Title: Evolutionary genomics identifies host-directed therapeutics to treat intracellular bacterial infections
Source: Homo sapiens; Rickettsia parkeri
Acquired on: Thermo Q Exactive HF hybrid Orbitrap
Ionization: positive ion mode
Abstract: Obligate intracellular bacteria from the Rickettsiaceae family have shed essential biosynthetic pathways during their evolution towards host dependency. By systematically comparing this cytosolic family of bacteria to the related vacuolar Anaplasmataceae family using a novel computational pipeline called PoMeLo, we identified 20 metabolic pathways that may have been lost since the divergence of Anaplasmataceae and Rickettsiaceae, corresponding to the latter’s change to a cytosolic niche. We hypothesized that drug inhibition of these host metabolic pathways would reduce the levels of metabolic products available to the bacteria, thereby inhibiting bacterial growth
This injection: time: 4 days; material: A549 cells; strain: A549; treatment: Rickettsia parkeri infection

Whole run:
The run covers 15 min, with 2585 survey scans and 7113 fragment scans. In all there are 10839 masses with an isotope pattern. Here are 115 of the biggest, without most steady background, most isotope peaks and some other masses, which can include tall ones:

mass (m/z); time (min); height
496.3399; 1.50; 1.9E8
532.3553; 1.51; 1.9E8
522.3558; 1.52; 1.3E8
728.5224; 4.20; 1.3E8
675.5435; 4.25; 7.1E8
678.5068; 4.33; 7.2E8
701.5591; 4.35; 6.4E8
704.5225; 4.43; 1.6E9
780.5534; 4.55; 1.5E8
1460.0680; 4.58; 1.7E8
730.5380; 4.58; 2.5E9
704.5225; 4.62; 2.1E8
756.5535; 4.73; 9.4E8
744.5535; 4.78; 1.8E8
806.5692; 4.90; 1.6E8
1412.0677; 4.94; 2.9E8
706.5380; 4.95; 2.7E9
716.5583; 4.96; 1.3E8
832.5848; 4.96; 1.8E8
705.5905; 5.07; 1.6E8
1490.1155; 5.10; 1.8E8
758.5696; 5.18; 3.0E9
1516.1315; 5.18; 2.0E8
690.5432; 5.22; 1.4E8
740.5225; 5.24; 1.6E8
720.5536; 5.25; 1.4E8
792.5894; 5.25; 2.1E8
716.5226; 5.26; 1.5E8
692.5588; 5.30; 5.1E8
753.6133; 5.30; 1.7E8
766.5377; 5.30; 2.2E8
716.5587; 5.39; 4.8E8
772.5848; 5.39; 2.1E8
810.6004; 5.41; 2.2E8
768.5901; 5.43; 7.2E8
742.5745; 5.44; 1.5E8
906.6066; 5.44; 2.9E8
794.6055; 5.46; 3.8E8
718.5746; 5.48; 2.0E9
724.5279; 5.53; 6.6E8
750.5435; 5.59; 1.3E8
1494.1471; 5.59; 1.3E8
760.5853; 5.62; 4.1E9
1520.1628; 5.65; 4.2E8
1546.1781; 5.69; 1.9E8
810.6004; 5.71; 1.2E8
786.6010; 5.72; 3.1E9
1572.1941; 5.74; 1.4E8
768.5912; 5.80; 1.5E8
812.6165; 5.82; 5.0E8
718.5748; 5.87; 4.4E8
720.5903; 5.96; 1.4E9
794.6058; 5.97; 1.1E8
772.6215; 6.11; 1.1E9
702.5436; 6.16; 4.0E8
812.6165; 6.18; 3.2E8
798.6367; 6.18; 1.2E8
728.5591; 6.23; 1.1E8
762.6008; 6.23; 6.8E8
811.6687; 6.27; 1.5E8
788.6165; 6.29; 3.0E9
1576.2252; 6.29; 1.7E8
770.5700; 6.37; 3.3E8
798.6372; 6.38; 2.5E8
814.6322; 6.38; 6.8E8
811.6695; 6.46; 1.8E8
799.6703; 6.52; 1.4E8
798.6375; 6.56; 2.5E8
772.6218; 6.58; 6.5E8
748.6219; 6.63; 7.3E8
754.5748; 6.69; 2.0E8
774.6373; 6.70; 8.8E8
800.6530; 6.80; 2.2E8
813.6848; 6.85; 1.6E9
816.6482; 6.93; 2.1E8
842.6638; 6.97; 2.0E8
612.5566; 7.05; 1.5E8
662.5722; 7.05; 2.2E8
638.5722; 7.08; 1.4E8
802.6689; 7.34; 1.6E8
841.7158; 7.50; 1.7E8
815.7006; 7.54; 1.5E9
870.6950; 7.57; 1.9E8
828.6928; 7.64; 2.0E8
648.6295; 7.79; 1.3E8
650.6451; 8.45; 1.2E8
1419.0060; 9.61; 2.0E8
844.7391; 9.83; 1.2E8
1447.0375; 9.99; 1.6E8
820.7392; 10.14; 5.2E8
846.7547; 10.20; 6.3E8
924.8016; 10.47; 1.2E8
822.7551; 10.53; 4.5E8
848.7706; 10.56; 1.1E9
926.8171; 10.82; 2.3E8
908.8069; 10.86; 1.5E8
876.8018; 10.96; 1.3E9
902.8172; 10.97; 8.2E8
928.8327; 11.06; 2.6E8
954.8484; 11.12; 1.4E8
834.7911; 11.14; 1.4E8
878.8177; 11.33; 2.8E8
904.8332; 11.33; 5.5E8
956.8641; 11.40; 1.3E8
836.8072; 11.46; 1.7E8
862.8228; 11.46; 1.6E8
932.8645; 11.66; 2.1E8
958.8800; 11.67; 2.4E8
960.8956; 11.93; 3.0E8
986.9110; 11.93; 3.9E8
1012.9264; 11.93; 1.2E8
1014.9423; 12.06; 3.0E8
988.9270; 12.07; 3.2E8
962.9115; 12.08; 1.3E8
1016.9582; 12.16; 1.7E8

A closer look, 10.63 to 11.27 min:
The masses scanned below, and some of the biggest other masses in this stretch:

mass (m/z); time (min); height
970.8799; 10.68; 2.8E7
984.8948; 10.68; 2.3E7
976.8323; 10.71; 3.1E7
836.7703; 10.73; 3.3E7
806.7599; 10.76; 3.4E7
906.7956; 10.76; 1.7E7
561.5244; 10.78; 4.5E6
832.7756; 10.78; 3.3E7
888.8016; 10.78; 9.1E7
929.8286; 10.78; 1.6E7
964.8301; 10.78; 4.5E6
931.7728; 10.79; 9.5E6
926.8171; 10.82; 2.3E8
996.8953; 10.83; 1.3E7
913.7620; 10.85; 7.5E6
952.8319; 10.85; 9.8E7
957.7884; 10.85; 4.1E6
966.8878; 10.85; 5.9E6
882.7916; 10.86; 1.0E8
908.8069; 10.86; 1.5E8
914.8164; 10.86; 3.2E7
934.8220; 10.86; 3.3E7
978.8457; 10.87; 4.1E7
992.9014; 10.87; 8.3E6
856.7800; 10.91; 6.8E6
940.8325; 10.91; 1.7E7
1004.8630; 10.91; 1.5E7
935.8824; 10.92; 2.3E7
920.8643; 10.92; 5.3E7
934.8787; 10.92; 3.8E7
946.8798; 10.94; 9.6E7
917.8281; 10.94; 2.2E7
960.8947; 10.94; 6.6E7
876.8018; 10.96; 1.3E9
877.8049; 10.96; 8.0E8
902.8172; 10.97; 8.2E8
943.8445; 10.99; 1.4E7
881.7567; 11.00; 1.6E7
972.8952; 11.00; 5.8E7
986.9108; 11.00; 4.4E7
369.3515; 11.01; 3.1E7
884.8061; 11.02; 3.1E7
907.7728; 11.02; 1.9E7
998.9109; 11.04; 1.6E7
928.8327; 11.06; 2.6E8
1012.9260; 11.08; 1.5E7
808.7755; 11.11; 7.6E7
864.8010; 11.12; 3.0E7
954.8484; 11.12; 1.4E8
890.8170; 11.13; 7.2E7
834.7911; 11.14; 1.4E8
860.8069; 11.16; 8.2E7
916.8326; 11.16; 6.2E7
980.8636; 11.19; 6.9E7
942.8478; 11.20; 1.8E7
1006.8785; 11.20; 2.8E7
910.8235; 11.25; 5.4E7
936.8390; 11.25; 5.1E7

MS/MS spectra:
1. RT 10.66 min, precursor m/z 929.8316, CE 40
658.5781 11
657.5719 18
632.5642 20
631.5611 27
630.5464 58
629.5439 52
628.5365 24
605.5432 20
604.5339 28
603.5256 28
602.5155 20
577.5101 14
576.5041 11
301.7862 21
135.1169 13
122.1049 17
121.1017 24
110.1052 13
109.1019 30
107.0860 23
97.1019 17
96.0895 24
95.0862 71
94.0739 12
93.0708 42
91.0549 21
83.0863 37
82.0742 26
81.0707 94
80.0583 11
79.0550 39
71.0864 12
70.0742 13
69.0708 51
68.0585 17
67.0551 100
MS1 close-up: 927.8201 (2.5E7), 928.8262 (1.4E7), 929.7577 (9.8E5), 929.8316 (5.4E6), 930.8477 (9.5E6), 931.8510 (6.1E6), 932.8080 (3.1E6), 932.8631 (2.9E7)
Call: Best ion formula, uncertain: C58H109N2O6+. Another ion of the same compound would help confirm this. Confidence 0.87.
Fragment ions:
  67.0551 = C5H7+
  69.0708 = C5H9+
  71.0864 = C5H11+
  79.0550 = C6H7+
  81.0707 = C6H9+
  83.0863 = C6H11+
  91.0549 = C7H7+
  93.0708 = C7H9+
  95.0862 = C7H11+
  97.1019 = C7H13+
  107.0860 = C8H11+
  109.1019 = C8H13+
  121.1017 = C9H13+
  135.1169 = C10H15+
  576.5041 = C36H66NO4+
  577.5101 = C36H67NO4+•
  603.5256 = C38H69NO4+•
  604.5339 = C38H70NO4+
  605.5432 = C38H71NO4+•
  629.5439 = C40H71NO4+•
  632.5642 = C40H74NO4+
  657.5719 = C42H75NO4+•

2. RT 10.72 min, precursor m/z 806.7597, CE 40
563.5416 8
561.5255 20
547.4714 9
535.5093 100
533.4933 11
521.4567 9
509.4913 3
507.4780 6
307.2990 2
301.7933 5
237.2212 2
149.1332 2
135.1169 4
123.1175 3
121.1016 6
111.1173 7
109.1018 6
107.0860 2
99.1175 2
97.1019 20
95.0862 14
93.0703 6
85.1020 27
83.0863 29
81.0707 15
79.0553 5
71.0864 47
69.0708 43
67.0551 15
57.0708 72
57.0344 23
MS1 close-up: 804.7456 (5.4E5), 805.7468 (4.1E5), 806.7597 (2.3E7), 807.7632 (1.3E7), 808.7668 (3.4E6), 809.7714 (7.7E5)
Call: Composition C51H100NO5+; not identified further. Confidence 0.95.
Fragment ions:
  57.0344 = C3H5O+
  57.0708 = C4H9+
  67.0551 = C5H7+
  69.0708 = C5H9+
  71.0864 = C5H11+
  79.0553 = C6H7+
  81.0707 = C6H9+
  83.0863 = C6H11+
  85.1020 = C6H13+
  93.0703 = C7H9+
  95.0862 = C7H11+
  97.1019 = C7H13+
  109.1018 = C8H13+
  111.1173 = C8H15+
  121.1016 = C9H13+
  563.5416 = C37H71O3+

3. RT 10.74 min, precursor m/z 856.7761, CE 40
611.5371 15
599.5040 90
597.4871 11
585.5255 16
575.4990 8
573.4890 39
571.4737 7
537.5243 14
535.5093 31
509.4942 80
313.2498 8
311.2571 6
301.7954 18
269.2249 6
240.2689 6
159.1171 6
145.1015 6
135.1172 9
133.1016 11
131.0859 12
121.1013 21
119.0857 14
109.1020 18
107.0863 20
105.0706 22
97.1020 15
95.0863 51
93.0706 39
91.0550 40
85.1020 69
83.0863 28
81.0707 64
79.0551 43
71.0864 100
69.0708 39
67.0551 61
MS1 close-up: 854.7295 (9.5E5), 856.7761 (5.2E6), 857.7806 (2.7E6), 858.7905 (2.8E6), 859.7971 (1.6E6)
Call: Likely formula C55H98O5 ([M+NH4]+, ion C55H102NO5+). Confidence 0.84.
Fragment ions:
  67.0551 = C5H7+
  69.0708 = C5H9+
  71.0864 = C5H11+
  79.0551 = C6H7+
  81.0707 = C6H9+
  83.0863 = C6H11+
  85.1020 = C6H13+
  91.0550 = C7H7+
  93.0706 = C7H9+
  95.0863 = C7H11+
  97.1020 = C7H13+
  105.0706 = C8H9+
  107.0863 = C8H11+
  109.1020 = C8H13+
  119.0857 = C9H11+
  121.1013 = C9H13+
  131.0859 = C10H11+
  133.1016 = C10H13+
  135.1172 = C10H15+
  145.1015 = C11H13+
  159.1171 = C12H15+
  571.4737 = C37H63O4+

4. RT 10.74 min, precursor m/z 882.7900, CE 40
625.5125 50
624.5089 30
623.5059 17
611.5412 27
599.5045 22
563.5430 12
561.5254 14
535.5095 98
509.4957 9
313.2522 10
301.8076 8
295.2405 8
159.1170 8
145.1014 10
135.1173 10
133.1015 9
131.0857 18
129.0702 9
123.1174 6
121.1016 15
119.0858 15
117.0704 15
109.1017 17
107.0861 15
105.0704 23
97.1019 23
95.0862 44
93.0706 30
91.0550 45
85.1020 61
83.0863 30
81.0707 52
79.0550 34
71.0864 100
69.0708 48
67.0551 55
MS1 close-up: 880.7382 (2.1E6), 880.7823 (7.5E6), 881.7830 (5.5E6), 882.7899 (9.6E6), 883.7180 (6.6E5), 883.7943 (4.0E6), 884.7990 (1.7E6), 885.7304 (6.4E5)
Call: Best ion formula, uncertain: C57H104NO5+. Confidence 0.67.
Fragment ions:
  67.0551 = C5H7+
  69.0708 = C5H9+
  71.0864 = C5H11+
  79.0550 = C6H7+
  81.0707 = C6H9+
  83.0863 = C6H11+
  85.1020 = C6H13+
  91.0550 = C7H7+
  93.0706 = C7H9+
  95.0862 = C7H11+
  97.1019 = C7H13+
  105.0704 = C8H9+
  107.0861 = C8H11+
  109.1017 = C8H13+
  117.0704 = C9H9+
  119.0858 = C9H11+
  121.1016 = C9H13+
  123.1174 = C9H15+
  129.0702 = C10H9+
  131.0857 = C10H11+
  133.1015 = C10H13+
  135.1173 = C10H15+
  145.1014 = C11H13+
  159.1170 = C12H15+
  509.4957 = C33H65O3+
  563.5430 = C37H71O3+
  625.5125 = C40H67NO4+•

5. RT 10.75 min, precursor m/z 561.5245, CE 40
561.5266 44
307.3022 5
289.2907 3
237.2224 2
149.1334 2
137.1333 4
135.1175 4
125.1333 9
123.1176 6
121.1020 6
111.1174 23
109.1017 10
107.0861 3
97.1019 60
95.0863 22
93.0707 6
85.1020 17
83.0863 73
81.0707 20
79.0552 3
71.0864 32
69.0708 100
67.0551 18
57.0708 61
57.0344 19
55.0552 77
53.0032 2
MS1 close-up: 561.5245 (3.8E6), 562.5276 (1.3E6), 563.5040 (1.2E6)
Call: Small ions: 125.1333 C9H17+, 123.1176 C9H15+, 121.1020 C9H13+, 111.1174 C8H15+, 109.1017 C8H13+, 97.1019 C7H13+, 95.0863 C7H11+, 93.0707 C7H9+, 85.1020 C6H13+, 83.0863 C6H11+, 81.0707 C6H9+, 71.0864 C5H11+, 69.0708 C5H9+, 67.0551 C5H7+, 57.0708 C4H9+, 57.0344 C3H5O+.

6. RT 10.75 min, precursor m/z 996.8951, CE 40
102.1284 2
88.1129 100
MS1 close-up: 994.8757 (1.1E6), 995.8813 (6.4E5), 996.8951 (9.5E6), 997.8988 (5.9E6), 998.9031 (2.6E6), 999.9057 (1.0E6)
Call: Best ion formula, uncertain: C64H118NO6+. Confidence 0.82.

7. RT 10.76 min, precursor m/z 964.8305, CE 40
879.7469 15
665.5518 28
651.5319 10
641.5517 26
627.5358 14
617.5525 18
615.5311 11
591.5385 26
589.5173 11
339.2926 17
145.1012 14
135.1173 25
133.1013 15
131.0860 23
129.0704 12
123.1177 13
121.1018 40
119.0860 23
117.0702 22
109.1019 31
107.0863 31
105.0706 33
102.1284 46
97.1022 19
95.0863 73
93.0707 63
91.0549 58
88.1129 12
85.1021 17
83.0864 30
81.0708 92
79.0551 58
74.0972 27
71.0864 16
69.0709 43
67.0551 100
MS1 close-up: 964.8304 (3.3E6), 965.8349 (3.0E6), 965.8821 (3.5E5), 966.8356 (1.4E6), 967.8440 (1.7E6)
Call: Best ion formula, uncertain: C62H110NO6+. Confidence 0.59.
Fragment ions:
  67.0551 = C5H7+
  69.0709 = C5H9+
  71.0864 = C5H11+
  79.0551 = C6H7+
  81.0708 = C6H9+
  83.0864 = C6H11+
  85.1021 = C6H13+
  91.0549 = C7H7+
  93.0707 = C7H9+
  95.0863 = C7H11+
  97.1022 = C7H13+
  105.0706 = C8H9+
  107.0863 = C8H11+
  109.1019 = C8H13+
  117.0702 = C9H9+
  119.0860 = C9H11+
  121.1018 = C9H13+
  123.1177 = C9H15+
  129.0704 = C10H9+
  131.0860 = C10H11+
  133.1013 = C10H13+
  135.1173 = C10H15+
  145.1012 = C11H13+
  339.2926 = C21H39O3+
  591.5385 = C38H71O4+
  617.5525 = C40H73O4+
  879.7469 = C57H99O6+

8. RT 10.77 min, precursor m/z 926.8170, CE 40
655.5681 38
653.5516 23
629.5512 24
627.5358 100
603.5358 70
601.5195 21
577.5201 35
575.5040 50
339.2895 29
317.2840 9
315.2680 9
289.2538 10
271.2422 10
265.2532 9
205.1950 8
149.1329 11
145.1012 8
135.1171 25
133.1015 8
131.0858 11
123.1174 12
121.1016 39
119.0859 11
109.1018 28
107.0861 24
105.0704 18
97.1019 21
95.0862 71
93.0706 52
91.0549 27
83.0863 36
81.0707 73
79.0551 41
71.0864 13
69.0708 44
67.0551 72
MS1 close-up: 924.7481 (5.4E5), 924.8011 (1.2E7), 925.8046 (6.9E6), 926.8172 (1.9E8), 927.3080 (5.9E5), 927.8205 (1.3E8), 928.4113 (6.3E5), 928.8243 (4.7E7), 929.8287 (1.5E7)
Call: Lipid: TG 56:5 (C59H104O6, [M+NH4]+).
Fragment ions:
  67.0551 = C5H7+
  69.0708 = C5H9+
  71.0864 = C5H11+
  79.0551 = C6H7+
  81.0707 = C6H9+
  83.0863 = C6H11+
  91.0549 = C7H7+
  93.0706 = C7H9+
  95.0862 = C7H11+
  97.1019 = C7H13+
  105.0704 = C8H9+
  107.0861 = C8H11+
  109.1018 = C8H13+
  119.0859 = C9H11+
  121.1016 = C9H13+
  123.1174 = C9H15+
  131.0858 = C10H11+
  133.1015 = C10H13+
  135.1171 = C10H15+
  145.1012 = C11H13+
  149.1329 = C11H17+
  289.2538 = C20H33O+
  655.5681 = C43H75O4+

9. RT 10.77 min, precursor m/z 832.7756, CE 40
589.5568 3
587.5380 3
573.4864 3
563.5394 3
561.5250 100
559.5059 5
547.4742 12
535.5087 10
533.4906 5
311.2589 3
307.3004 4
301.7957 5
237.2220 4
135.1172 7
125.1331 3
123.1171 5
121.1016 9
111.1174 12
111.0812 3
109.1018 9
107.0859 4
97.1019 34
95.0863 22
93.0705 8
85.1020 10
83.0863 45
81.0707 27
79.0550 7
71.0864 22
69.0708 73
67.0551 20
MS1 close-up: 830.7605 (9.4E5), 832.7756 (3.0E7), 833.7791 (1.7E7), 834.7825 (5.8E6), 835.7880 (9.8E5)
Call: Composition C53H102NO5+; not identified further. Confidence 0.95. Class: Glycerolipids.
Fragment ions:
  67.0551 = C5H7+
  69.0708 = C5H9+
  71.0864 = C5H11+
  79.0550 = C6H7+
  81.0707 = C6H9+
  83.0863 = C6H11+
  85.1020 = C6H13+
  93.0705 = C7H9+
  95.0863 = C7H11+
  97.1019 = C7H13+
  107.0859 = C8H11+
  109.1018 = C8H13+
  111.1174 = C8H15+
  121.1016 = C9H13+
  123.1171 = C9H15+
  135.1172 = C10H15+
  547.4742 = C35H63O4+

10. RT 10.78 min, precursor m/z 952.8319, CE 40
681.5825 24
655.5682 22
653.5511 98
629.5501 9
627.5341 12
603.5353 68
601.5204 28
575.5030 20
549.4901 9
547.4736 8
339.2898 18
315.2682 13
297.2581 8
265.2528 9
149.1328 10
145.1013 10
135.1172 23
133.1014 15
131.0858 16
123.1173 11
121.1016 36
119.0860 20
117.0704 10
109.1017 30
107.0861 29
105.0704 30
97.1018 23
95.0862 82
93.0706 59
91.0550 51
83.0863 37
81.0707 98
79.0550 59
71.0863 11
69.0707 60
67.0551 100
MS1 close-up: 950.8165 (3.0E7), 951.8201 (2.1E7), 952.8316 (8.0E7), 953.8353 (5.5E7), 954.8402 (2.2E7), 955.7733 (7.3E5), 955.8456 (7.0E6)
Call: [M+NH4]+ of TG 58:6, C61H106O6 (rule-based lipid annotation).
Fragment ions:
  67.0551 = C5H7+
  69.0707 = C5H9+
  71.0863 = C5H11+
  79.0550 = C6H7+
  81.0707 = C6H9+
  83.0863 = C6H11+
  91.0550 = C7H7+
  93.0706 = C7H9+
  95.0862 = C7H11+
  97.1018 = C7H13+
  105.0704 = C8H9+
  107.0861 = C8H11+
  109.1017 = C8H13+
  117.0704 = C9H9+
  119.0860 = C9H11+
  121.1016 = C9H13+
  123.1173 = C9H15+
  131.0858 = C10H11+
  133.1014 = C10H13+
  135.1172 = C10H15+
  145.1013 = C11H13+
  149.1328 = C11H17+
  549.4901 = C35H65O4+
  655.5682 = C43H75O4+

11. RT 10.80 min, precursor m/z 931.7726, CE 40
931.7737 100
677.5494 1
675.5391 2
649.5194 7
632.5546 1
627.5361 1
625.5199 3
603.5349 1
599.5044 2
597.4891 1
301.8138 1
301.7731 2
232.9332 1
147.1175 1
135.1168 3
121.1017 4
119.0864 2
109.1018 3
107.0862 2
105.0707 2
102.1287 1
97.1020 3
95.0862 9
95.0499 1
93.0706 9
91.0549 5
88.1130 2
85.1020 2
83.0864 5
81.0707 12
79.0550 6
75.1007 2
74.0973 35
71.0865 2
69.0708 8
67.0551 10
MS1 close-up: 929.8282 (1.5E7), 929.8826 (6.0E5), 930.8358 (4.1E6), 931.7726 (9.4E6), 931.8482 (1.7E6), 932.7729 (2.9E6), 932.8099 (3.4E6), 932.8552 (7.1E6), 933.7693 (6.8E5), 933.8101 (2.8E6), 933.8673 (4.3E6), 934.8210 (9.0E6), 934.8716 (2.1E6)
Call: Appears at about the same time as scan 8, and the two masses fit one molecule, C59H104O6, as [M+NH4]+ there and [M+Na]+ here. The ion is then C59H104NaO6+.
Fragment ions:
  67.0551 = C5H7+
  69.0708 = C5H9+
  71.0865 = C5H11+
  79.0550 = C6H7+
  81.0707 = C6H9+
  83.0864 = C6H11+
  85.1020 = C6H13+
  91.0549 = C7H7+
  93.0706 = C7H9+
  95.0862 = C7H11+
  97.1020 = C7H13+
  105.0707 = C8H9+
  107.0862 = C8H11+
  109.1018 = C8H13+
  119.0864 = C9H11+
  121.1017 = C9H13+
  135.1168 = C10H15+
  597.4891 = C37H66NaO4+
  599.5044 = C37H68NaO4+
  625.5199 = C39H70NaO4+
  649.5194 = C41H70NaO4+
  931.7737 = C59H104NaO6+ (precursor)

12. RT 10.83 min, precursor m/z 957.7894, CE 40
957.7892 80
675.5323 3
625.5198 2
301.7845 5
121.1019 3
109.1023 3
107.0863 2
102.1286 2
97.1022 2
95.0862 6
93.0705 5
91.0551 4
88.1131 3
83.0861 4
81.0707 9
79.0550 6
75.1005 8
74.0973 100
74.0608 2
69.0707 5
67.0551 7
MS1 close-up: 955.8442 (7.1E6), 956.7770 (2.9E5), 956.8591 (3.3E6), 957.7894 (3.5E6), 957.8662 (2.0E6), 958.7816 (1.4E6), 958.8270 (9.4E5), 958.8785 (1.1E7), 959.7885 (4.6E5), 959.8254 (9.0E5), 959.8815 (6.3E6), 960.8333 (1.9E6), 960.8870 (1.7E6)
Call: Elutes with scan 10, and together they fit one molecule, C61H106O6, as [M+NH4]+ there and [M+Na]+ here. The ion is then C61H106NaO6+.

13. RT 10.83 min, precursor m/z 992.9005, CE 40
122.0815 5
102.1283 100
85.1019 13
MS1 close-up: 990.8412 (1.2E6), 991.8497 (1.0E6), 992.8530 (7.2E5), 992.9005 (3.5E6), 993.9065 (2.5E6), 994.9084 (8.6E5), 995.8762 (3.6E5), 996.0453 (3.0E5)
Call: Small ions: 102.1283 C6H16N+, 85.1019 C6H13+.

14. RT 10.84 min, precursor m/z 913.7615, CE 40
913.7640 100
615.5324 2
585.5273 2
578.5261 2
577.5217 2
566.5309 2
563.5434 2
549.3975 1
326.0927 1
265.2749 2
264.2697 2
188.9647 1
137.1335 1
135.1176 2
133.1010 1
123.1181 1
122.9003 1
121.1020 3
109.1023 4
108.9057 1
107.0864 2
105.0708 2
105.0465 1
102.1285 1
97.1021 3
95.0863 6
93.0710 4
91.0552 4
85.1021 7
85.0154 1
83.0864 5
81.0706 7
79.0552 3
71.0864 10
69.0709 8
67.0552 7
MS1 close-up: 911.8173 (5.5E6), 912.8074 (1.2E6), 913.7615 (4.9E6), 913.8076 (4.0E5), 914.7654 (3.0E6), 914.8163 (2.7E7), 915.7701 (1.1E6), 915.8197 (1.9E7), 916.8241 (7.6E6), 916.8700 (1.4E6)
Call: Likely formula C59H102O5 ([M+Na]+, ion C59H102NaO5+). Confidence 0.70.
Fragment ions:
  67.0552 = C5H7+
  69.0709 = C5H9+
  71.0864 = C5H11+
  79.0552 = C6H7+
  81.0706 = C6H9+
  83.0864 = C6H11+
  85.1021 = C6H13+
  91.0552 = C7H7+
  93.0710 = C7H9+
  95.0863 = C7H11+
  97.1021 = C7H13+
  105.0708 = C8H9+
  107.0864 = C8H11+
  109.1023 = C8H13+
  121.1020 = C9H13+
  123.1181 = C9H15+
  135.1176 = C10H15+
  137.1335 = C10H17+
  549.3975 = C36H53O4+
  563.5434 = C37H71O3+
  913.7640 = C59H102NaO5+ (precursor)

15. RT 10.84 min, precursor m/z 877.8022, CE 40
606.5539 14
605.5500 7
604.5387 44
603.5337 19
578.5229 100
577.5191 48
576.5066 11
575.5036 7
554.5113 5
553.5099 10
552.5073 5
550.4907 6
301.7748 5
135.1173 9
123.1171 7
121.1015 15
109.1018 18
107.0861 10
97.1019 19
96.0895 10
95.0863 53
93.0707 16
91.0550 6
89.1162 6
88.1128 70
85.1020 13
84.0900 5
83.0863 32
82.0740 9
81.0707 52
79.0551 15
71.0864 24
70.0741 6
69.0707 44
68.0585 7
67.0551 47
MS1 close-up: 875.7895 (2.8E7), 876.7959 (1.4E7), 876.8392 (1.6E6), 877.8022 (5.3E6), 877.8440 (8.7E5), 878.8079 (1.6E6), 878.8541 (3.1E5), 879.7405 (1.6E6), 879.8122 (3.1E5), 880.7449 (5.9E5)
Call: Best ion formula, uncertain: C55H106NO6+. Confidence 0.89. Class: Glycerolipids. What was isolated is the M+1 isotope of that ion.

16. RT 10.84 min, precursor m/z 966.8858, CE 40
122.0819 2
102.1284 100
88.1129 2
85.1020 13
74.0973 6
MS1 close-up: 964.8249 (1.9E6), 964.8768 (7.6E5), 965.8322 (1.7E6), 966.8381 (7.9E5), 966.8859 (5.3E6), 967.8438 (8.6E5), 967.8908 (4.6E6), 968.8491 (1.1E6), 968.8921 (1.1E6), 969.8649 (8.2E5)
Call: Best ion formula, uncertain: C63H116NO5+. Another ion of the same compound would help confirm this. Confidence 0.80.
Fragment ions:
  74.0973 = C4H12N+
  85.1020 = C6H13+
  102.1284 = C6H16N+

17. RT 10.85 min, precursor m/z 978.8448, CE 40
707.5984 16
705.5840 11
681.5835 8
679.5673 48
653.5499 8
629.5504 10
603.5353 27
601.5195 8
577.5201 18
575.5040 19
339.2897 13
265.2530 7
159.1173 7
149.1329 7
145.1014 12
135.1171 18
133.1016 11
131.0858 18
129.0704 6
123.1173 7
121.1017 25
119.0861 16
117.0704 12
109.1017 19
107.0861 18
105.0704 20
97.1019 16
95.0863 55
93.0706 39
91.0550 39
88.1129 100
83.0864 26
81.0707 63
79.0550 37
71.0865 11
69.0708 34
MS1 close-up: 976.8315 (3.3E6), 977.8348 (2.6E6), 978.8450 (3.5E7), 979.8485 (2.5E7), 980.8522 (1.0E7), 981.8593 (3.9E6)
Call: Best ion formula, uncertain: C63H112NO6+. Confidence 0.78.
Fragment ions:
  69.0708 = C5H9+
  71.0865 = C5H11+
  79.0550 = C6H7+
  81.0707 = C6H9+
  83.0864 = C6H11+
  91.0550 = C7H7+
  93.0706 = C7H9+
  95.0863 = C7H11+
  97.1019 = C7H13+
  105.0704 = C8H9+
  107.0861 = C8H11+
  109.1017 = C8H13+
  117.0704 = C9H9+
  119.0861 = C9H11+
  121.1017 = C9H13+
  123.1173 = C9H15+
  129.0704 = C10H9+
  131.0858 = C10H11+
  133.1016 = C10H13+
  135.1171 = C10H15+
  145.1014 = C11H13+
  149.1329 = C11H17+
  159.1173 = C12H15+
  681.5835 = C45H77O4+
  705.5840 = C47H77O4+

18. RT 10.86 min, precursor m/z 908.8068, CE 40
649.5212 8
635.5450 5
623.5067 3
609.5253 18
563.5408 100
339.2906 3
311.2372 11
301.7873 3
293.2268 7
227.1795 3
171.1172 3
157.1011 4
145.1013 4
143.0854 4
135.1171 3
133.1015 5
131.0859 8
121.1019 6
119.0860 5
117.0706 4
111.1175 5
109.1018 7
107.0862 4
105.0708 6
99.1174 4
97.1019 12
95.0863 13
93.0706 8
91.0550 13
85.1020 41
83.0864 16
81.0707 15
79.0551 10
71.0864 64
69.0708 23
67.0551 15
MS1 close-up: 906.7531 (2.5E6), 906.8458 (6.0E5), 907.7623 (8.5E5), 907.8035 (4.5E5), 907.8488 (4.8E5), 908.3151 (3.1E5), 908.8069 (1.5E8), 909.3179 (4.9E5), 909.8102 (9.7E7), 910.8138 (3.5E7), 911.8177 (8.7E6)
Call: Appears at about the same time as scan 14, and together they fit one molecule, C59H102O5, as [M+Na]+ there and [M+NH4]+ here. The ion is then C59H106NO5+.
Fragment ions:
  67.0551 = C5H7+
  69.0708 = C5H9+
  71.0864 = C5H11+
  79.0551 = C6H7+
  81.0707 = C6H9+
  83.0864 = C6H11+
  85.1020 = C6H13+
  91.0550 = C7H7+
  93.0706 = C7H9+
  95.0863 = C7H11+
  97.1019 = C7H13+
  105.0708 = C8H9+
  109.1018 = C8H13+
  111.1175 = C8H15+
  117.0706 = C9H9+
  119.0860 = C9H11+
  121.1019 = C9H13+
  131.0859 = C10H11+
  133.1015 = C10H13+
  635.5450 = C43H71O3+

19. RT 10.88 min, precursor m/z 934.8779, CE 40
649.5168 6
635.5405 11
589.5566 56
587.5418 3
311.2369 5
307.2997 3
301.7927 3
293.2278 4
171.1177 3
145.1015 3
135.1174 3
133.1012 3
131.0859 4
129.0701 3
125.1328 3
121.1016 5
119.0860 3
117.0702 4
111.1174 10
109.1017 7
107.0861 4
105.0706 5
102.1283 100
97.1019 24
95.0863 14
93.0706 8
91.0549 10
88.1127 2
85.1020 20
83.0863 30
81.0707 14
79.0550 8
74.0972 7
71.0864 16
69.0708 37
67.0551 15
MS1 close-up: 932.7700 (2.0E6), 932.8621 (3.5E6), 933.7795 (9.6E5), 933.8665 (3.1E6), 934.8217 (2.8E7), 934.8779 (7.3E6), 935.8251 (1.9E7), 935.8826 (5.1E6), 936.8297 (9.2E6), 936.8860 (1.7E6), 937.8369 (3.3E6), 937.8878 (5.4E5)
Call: Small ions: 121.1016 C9H13+, 111.1174 C8H15+, 109.1017 C8H13+, 102.1283 C6H16N+, 97.1019 C7H13+, 95.0863 C7H11+, 93.0706 C7H9+, 91.0549 C7H7+, 85.1020 C6H13+, 83.0863 C6H11+, 81.0707 C6H9+, 79.0550 C6H7+, 74.0972 C4H12N+, 71.0864 C5H11+, 69.0708 C5H9+, 67.0551 C5H7+. The spectrum may be mixed.

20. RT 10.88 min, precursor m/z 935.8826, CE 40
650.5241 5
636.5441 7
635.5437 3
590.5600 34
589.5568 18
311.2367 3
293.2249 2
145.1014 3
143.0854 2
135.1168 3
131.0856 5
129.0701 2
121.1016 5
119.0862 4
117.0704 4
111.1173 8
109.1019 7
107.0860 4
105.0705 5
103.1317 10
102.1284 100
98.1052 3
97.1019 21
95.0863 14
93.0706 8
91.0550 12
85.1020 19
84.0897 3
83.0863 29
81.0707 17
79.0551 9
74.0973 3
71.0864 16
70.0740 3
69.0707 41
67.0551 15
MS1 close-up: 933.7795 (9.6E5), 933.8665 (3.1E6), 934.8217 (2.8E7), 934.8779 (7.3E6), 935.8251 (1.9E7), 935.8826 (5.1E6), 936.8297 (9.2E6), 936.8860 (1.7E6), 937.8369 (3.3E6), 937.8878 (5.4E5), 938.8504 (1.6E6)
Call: Small ions: 111.1173 C8H15+, 109.1019 C8H13+, 105.0705 C8H9+, 102.1284 C6H16N+, 97.1019 C7H13+, 95.0863 C7H11+, 93.0706 C7H9+, 91.0550 C7H7+, 85.1020 C6H13+, 83.0863 C6H11+, 81.0707 C6H9+, 79.0551 C6H7+, 71.0864 C5H11+, 69.0707 C5H9+, 67.0551 C5H7+. The spectrum may be mixed.

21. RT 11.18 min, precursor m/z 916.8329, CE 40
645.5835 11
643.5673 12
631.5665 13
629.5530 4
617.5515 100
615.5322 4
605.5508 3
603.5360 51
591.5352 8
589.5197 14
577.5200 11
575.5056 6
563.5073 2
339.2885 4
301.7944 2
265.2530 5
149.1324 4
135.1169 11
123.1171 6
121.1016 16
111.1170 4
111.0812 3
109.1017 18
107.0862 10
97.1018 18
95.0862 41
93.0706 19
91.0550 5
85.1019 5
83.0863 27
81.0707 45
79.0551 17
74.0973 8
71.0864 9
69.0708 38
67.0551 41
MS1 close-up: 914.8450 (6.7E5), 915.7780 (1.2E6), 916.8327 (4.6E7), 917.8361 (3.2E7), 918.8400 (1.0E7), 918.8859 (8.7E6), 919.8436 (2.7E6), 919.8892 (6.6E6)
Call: triacylglycerol; TG 55:3; C58H106O6; [M+NH4]+.
Fragment ions:
  67.0551 = C5H7+
  69.0708 = C5H9+
  71.0864 = C5H11+
  74.0973 = C4H12N+
  79.0551 = C6H7+
  81.0707 = C6H9+
  83.0863 = C6H11+
  85.1019 = C6H13+
  91.0550 = C7H7+
  93.0706 = C7H9+
  95.0862 = C7H11+
  97.1018 = C7H13+
  107.0862 = C8H11+
  109.1017 = C8H13+
  121.1016 = C9H13+
  123.1171 = C9H15+
  135.1169 = C10H15+
  575.5056 = C37H67O4+
  645.5835 = C42H77O4+

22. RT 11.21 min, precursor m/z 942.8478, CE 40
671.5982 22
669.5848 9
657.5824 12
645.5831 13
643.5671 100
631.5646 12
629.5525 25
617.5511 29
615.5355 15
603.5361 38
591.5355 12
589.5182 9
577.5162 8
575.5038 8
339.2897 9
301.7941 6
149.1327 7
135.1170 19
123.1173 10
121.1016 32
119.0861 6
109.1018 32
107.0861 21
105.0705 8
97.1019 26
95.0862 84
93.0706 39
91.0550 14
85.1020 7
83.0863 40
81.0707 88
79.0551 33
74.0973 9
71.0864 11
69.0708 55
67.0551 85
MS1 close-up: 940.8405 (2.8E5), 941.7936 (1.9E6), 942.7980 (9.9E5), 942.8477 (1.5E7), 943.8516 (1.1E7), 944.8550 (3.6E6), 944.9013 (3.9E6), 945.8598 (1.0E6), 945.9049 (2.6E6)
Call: Level 3: TG 57:4 | C60H108O6 | [M+NH4]+. Only the total of carbons and double bonds is known.
Fragment ions:
  67.0551 = C5H7+
  69.0708 = C5H9+
  71.0864 = C5H11+
  74.0973 = C4H12N+
  79.0551 = C6H7+
  81.0707 = C6H9+
  83.0863 = C6H11+
  85.1020 = C6H13+
  91.0550 = C7H7+
  93.0706 = C7H9+
  95.0862 = C7H11+
  97.1019 = C7H13+
  105.0705 = C8H9+
  107.0861 = C8H11+
  109.1018 = C8H13+
  119.0861 = C9H11+
  121.1016 = C9H13+
  123.1173 = C9H15+
  135.1170 = C10H15+
  149.1327 = C11H17+
  629.5525 = C41H73O4+
  669.5848 = C44H77O4+

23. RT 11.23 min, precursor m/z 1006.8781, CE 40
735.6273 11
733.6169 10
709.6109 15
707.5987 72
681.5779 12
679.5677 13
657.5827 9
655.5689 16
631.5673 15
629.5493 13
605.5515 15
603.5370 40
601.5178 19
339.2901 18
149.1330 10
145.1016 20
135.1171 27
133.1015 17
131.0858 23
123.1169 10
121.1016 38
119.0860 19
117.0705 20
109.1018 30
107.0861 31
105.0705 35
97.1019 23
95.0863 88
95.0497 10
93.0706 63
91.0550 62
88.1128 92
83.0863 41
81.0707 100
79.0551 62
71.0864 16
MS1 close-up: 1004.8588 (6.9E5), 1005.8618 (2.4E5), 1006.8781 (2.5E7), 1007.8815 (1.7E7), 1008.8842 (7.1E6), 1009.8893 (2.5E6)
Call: Composition C65H116NO6+; not identified further. Confidence 0.92. Class: Glycerolipids.
Fragment ions:
  71.0864 = C5H11+
  79.0551 = C6H7+
  81.0707 = C6H9+
  83.0863 = C6H11+
  91.0550 = C7H7+
  93.0706 = C7H9+
  95.0497 = C6H7O+
  95.0863 = C7H11+
  97.1019 = C7H13+
  105.0705 = C8H9+
  107.0861 = C8H11+
  109.1018 = C8H13+
  117.0705 = C9H9+
  119.0860 = C9H11+
  121.1016 = C9H13+
  123.1169 = C9H15+
  131.0858 = C10H11+
  133.1015 = C10H13+
  135.1171 = C10H15+
  145.1016 = C11H13+
  149.1330 = C11H17+
  603.5370 = C39H71O4+
  655.5689 = C43H75O4+
  733.6169 = C49H81O4+

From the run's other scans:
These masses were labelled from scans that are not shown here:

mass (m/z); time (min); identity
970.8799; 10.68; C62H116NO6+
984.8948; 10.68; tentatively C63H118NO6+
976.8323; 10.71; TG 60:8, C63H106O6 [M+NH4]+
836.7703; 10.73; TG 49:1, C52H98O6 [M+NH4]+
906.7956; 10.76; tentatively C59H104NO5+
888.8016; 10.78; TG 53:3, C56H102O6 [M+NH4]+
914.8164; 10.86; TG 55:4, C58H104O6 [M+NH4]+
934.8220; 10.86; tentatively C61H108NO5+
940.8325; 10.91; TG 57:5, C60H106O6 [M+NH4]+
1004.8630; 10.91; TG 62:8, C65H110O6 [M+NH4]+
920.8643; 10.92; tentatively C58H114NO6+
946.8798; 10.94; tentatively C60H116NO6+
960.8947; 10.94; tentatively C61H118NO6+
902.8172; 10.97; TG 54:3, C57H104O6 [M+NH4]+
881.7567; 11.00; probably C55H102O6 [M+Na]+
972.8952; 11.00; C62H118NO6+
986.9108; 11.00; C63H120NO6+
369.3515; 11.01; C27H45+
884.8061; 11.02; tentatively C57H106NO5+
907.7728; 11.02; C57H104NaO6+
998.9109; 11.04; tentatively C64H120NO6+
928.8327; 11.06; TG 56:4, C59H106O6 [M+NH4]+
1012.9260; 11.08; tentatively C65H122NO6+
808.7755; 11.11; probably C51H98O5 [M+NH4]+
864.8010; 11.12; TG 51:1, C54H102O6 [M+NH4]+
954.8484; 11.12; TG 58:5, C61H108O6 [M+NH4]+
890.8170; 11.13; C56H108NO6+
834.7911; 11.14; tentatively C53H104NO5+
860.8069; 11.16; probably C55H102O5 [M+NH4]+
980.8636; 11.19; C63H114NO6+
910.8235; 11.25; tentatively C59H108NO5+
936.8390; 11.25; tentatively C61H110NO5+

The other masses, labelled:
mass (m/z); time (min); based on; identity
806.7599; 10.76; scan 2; C51H100NO5+
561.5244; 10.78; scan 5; not assigned
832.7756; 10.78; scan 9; C53H102NO5+
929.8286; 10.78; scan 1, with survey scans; probably an isotope peak of 926.8171, and not the ion that its scan alone suggests
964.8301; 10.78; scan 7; tentatively C62H110NO6+
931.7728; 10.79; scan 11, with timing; probably [M+Na]+ of the molecule that gives 926.8171 (TG 56:5)
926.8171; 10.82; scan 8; TG 56:5, C59H104O6 [M+NH4]+
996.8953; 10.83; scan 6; tentatively C64H118NO6+
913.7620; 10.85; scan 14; probably C59H102O5 [M+Na]+
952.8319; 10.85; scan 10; TG 58:6, C61H106O6 [M+NH4]+
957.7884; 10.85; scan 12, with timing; probably [M+Na]+ of the molecule that gives 952.8319 (TG 58:6)
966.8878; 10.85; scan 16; tentatively C63H116NO5+
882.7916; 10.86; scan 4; tentatively C57H104NO5+
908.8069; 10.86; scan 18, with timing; probably [M+NH4]+ of the molecule that gives 913.7620 (C59H102O5)
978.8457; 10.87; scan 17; tentatively C63H112NO6+
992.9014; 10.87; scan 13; not assigned
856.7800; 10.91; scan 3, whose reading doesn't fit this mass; not assigned
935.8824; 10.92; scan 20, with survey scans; probably an isotope peak of 934.8787
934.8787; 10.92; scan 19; not assigned
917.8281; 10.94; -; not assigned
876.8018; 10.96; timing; probably [M+NH4]+ of the molecule that gives 881.7567 (C55H102O6)
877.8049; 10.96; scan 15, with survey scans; probably an isotope peak of 876.8018
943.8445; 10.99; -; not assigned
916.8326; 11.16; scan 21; TG 55:3, C58H106O6 [M+NH4]+
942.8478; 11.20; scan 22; TG 57:4, C60H108O6 [M+NH4]+
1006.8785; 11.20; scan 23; C65H116NO6+

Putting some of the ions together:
- At 10.82 min, 2 masses probably come from one molecule, TG 56:5 (C59H104O6): 926.8171 [M+NH4]+ and 931.7728 [M+Na]+.
- At 10.85 min, 2 masses probably come from one molecule, TG 58:6 (C61H106O6): 952.8319 [M+NH4]+ and 957.7884 [M+Na]+.
- At 10.85 min, 2 masses probably come from one molecule, C59H102O5: 913.7620 [M+Na]+ and 908.8069 [M+NH4]+.
- At 11.00 min, 2 masses probably come from one molecule, C55H102O6: 881.7567 [M+Na]+ and 876.8018 [M+NH4]+.